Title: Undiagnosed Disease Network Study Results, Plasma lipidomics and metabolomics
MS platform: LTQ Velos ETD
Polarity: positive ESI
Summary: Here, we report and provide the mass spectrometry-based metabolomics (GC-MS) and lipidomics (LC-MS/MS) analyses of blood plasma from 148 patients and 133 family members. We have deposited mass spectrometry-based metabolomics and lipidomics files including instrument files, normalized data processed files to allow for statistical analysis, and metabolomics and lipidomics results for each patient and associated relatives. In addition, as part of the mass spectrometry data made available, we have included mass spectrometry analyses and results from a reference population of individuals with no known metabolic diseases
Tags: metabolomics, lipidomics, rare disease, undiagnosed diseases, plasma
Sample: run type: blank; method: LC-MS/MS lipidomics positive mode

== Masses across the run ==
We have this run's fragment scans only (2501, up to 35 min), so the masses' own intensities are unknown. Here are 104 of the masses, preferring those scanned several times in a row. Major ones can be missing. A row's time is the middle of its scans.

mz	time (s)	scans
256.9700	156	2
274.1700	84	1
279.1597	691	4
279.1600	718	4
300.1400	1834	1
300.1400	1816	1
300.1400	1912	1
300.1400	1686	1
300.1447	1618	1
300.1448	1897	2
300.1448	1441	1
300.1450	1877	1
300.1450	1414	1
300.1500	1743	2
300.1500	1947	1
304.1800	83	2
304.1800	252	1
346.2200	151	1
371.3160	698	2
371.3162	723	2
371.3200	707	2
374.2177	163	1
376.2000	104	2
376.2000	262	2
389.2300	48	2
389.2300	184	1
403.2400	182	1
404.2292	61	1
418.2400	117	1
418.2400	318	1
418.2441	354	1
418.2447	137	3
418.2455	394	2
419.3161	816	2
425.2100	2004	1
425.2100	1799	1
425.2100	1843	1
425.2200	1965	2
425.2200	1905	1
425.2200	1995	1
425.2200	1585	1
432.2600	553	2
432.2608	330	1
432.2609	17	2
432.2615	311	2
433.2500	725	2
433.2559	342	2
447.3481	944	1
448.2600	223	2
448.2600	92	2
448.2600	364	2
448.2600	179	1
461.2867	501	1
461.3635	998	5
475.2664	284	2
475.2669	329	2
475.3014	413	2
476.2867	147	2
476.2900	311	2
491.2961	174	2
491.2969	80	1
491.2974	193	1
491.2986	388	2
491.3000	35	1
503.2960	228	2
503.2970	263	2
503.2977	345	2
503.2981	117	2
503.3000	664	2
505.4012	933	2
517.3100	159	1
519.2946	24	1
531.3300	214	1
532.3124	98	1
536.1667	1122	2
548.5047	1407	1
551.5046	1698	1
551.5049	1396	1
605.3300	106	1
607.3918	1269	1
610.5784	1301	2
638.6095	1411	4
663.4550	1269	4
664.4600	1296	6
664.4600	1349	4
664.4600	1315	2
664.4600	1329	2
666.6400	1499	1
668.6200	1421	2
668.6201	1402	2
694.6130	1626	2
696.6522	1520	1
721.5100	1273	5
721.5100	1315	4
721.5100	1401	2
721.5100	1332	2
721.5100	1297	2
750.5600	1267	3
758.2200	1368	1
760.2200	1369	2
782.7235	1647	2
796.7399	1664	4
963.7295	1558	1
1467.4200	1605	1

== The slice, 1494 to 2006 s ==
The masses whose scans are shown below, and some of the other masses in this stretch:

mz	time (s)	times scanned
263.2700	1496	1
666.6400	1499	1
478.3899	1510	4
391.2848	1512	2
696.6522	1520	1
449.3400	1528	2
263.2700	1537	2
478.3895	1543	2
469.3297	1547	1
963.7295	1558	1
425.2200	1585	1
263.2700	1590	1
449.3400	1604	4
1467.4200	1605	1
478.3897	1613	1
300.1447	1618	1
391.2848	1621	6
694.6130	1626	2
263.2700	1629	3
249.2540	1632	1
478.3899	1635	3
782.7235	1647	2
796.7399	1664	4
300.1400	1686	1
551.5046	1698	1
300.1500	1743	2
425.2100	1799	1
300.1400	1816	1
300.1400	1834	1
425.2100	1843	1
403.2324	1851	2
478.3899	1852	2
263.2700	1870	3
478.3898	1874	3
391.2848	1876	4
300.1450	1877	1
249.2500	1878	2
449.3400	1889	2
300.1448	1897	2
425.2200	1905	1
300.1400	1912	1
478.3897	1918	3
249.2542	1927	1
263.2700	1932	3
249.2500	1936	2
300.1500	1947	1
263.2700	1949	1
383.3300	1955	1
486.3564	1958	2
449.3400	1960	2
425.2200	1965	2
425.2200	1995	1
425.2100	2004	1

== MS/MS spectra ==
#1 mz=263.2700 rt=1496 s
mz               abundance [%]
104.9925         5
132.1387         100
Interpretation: Best ion formula, uncertain: C14H35N2O2+. (p = 0.74).
Peak formulas, by exact mass: 132.1387 C7H18NO+

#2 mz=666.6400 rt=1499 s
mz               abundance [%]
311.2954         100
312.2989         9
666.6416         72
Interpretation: Best ion formula, uncertain: C42H84NO4+. (p = 0.64).
Peak formulas, by exact mass: 311.2954 C20H39O2+; 666.6416 precursor

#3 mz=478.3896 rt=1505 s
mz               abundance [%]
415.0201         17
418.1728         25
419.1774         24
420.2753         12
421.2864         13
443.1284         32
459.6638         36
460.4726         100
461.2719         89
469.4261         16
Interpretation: Best ion formula, uncertain: C29H52NO4+. This scan alone may not settle the call.

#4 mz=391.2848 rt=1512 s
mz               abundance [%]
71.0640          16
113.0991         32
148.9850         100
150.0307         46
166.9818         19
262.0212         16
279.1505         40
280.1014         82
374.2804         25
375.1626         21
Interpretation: Best ion formula, uncertain: C24H39O4+. Much of the strong signal is not assigned to this ion.

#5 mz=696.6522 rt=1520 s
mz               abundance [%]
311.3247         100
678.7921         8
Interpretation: Best ion formula, uncertain: C43H86NO5+. Much of the strong signal is not assigned to this ion.

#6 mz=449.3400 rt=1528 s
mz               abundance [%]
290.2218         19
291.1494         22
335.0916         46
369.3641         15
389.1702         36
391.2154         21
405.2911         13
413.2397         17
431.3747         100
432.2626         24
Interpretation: Best ion formula, uncertain: C26H45N2O4+. This scan alone may not settle the call.

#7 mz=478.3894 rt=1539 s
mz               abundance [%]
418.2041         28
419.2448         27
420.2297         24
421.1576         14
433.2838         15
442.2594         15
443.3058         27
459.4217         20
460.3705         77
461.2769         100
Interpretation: Best ion formula, uncertain: C29H52NO4+. This scan alone may not settle the call. Much of the strong signal is not assigned to this ion.

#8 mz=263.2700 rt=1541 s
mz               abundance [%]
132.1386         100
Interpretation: Best ion formula, uncertain: C14H35N2O2+. (p = 0.74).
Peak formulas, by exact mass: 132.1386 C7H18NO+

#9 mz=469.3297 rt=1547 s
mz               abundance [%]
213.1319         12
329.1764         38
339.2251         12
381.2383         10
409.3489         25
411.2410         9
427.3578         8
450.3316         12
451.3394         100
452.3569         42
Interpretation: Best ion formula, uncertain: C28H46NaO4+. This ion alone may not settle the call.

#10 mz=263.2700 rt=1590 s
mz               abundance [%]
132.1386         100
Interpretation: Best ion formula, uncertain: C14H35N2O2+. (p = 0.74).
Peak formulas, by exact mass: 132.1386 C7H18NO+

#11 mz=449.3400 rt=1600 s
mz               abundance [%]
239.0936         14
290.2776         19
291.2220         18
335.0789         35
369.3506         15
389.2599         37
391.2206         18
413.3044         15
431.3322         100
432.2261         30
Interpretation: Best ion formula, uncertain: C26H45N2O4+. This scan alone may not settle the call.

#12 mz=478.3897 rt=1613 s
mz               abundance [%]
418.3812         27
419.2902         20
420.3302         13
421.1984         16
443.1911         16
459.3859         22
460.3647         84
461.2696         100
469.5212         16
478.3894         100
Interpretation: Best ion formula, uncertain: C29H52NO4+. This scan alone may not settle the call.

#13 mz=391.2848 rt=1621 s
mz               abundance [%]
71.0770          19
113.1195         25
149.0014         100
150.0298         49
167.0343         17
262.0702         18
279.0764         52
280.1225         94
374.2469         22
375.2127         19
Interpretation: Best ion formula, uncertain: C24H39O4+. Much of the strong signal is not assigned to this ion.

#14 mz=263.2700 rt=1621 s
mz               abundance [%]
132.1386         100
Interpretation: Best ion formula, uncertain: C14H35N2O2+. (p = 0.74).
Peak formulas, by exact mass: 132.1386 C7H18NO+

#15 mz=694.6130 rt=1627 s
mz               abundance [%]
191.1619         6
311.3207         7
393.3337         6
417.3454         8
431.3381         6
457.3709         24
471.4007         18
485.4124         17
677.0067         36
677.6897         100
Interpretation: Composition C46H80NO3+; not identified further. This scan alone may not settle the call. Much of the strong signal is not assigned to this ion.

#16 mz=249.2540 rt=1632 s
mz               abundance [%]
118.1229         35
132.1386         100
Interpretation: Small ions: 132.1386 C7H18NO+, 118.1229 C6H16NO+. No confident formula. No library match.

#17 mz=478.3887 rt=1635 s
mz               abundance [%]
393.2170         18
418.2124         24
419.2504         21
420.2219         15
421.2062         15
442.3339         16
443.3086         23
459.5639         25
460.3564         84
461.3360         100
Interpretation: Best ion formula, uncertain: C29H52NO4+. This scan alone may not settle the call.

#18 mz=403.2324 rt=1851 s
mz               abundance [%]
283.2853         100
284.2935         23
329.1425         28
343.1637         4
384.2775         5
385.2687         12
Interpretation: Best ion formula, uncertain: C20H35O8+. This scan alone may not settle the call. Much of the strong signal is not assigned to this ion.

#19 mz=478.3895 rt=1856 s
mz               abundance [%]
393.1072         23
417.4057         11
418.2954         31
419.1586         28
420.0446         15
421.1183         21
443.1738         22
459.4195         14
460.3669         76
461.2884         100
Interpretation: Best ion formula, uncertain: C29H52NO4+. Much of the strong signal is not assigned to this ion.

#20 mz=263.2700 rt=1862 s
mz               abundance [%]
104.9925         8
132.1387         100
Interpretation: Best ion formula, uncertain: C14H35N2O2+. (p = 0.74).
Peak formulas, by exact mass: 132.1387 C7H18NO+

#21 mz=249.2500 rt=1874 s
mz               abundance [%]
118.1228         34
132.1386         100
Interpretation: No confident formula. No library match.

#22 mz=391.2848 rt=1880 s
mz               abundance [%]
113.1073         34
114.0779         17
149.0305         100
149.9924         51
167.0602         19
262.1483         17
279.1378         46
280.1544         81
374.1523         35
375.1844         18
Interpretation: Best ion formula, uncertain: C24H39O4+. This scan alone may not settle the call. Much of the strong signal is not assigned to this ion.

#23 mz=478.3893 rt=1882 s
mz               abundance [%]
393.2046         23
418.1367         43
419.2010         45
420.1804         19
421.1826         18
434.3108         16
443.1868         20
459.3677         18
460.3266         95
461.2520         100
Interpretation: Best ion formula, uncertain: C29H52NO4+. This scan alone may not settle the call. Much of the strong signal is not assigned to this ion.

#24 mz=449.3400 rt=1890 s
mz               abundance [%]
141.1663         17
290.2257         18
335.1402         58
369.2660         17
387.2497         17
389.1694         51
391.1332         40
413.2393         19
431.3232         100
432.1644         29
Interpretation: Best ion formula, uncertain: C26H45N2O4+. This scan alone may not settle the call.

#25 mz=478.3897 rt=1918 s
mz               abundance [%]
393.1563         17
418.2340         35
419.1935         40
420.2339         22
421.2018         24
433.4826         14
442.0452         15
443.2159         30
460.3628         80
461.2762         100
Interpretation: Best ion formula, uncertain: C29H52NO4+. This scan alone may not settle the call. Much of the strong signal is not assigned to this ion.

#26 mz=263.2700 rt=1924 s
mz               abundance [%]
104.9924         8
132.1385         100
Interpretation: Best ion formula, uncertain: C14H35N2O2+. (p = 0.74).
Peak formulas, by exact mass: 132.1385 C7H18NO+

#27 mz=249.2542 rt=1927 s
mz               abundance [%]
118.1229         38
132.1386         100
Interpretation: Small ions: 132.1386 C7H18NO+, 118.1229 C6H16NO+. No confident formula. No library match.

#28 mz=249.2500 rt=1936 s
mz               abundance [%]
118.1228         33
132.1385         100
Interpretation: No confident formula. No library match.

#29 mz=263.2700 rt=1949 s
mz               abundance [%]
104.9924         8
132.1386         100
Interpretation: Best ion formula, uncertain: C14H35N2O2+. (p = 0.74).
Peak formulas, by exact mass: 132.1386 C7H18NO+

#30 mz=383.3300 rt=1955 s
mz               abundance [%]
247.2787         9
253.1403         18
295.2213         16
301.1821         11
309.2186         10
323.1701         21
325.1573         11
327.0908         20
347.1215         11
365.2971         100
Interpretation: Best ion formula, uncertain: C27H43O+. This scan alone may not settle the call.

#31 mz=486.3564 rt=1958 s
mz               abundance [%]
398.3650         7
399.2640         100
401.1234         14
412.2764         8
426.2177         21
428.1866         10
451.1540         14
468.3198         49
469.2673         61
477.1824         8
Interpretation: Best ion formula, uncertain: C30H48NO4+. This scan alone may not settle the call.

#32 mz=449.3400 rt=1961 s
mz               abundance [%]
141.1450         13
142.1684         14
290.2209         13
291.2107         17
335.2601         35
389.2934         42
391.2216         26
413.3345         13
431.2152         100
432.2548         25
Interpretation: Best ion formula, uncertain: C26H45N2O4+. This scan alone may not settle the call.

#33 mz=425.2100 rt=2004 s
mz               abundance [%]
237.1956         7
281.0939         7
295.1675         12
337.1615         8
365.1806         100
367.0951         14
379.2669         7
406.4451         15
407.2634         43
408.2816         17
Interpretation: Best ion formula, uncertain: C24H34KO4+.

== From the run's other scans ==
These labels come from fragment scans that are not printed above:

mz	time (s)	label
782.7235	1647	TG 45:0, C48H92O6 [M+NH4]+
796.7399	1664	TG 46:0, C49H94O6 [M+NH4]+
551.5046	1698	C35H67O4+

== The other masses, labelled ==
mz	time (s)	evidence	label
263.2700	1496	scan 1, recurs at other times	tentatively C14H35N2O2+ (perhaps background, or a peak's tail)
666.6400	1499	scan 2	tentatively C42H84NO4+
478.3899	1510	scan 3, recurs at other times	tentatively C29H52NO4+ (perhaps background, or a peak's tail)
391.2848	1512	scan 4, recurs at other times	tentatively C24H39O4+ (the spectrum may be mixed) (perhaps background, or a peak's tail)
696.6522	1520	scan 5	tentatively C43H86NO5+ (the spectrum may be mixed)
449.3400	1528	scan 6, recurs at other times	tentatively C26H45N2O4+ (perhaps background, or a peak's tail)
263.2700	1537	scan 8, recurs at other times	tentatively C14H35N2O2+ (perhaps background, or a peak's tail)
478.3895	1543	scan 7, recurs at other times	tentatively C29H52NO4+ (the spectrum may be mixed) (perhaps background, or a peak's tail)
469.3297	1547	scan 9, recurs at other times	tentatively C28H46NaO4+ (perhaps background, or a peak's tail)
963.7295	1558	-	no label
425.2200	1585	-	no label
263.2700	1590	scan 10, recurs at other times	tentatively C14H35N2O2+ (perhaps background, or a peak's tail)
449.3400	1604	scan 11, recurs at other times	tentatively C26H45N2O4+ (perhaps background, or a peak's tail)
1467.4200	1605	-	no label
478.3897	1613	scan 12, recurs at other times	tentatively C29H52NO4+ (perhaps background, or a peak's tail)
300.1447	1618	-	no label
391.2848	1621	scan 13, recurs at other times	tentatively C24H39O4+ (the spectrum may be mixed) (perhaps background, or a peak's tail)
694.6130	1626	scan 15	probably C46H80NO3+ (the spectrum may be mixed)
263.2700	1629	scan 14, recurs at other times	tentatively C14H35N2O2+ (perhaps background, or a peak's tail)
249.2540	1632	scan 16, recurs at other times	no label (perhaps background, or a peak's tail)
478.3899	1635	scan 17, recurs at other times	tentatively C29H52NO4+ (perhaps background, or a peak's tail)
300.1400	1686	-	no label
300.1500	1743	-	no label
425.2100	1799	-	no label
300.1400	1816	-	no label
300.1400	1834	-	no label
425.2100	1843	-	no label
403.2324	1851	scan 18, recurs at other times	tentatively C20H35O8+ (the spectrum may be mixed) (perhaps background, or a peak's tail)
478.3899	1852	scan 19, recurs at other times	tentatively C29H52NO4+ (the spectrum may be mixed) (perhaps background, or a peak's tail)
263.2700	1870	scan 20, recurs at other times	tentatively C14H35N2O2+ (perhaps background, or a peak's tail)
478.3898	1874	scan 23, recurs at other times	tentatively C29H52NO4+ (the spectrum may be mixed) (perhaps background, or a peak's tail)
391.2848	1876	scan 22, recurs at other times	tentatively C24H39O4+ (the spectrum may be mixed) (perhaps background, or a peak's tail)
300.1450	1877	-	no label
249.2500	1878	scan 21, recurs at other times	no label (perhaps background, or a peak's tail)
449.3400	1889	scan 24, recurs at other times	tentatively C26H45N2O4+ (perhaps background, or a peak's tail)
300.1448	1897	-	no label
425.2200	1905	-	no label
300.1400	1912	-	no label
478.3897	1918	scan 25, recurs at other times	tentatively C29H52NO4+ (the spectrum may be mixed) (perhaps background, or a peak's tail)
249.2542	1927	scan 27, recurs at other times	no label (perhaps background, or a peak's tail)
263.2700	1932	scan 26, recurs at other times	tentatively C14H35N2O2+ (perhaps background, or a peak's tail)
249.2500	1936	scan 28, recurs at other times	no label (perhaps background, or a peak's tail)
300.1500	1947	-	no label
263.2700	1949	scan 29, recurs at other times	tentatively C14H35N2O2+ (perhaps background, or a peak's tail)
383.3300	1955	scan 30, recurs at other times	tentatively C27H43O+ (perhaps background, or a peak's tail)
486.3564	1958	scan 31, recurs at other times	tentatively C30H48NO4+ (perhaps background, or a peak's tail)
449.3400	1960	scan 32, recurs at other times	tentatively C26H45N2O4+ (perhaps background, or a peak's tail)
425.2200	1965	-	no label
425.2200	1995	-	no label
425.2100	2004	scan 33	tentatively C24H34KO4+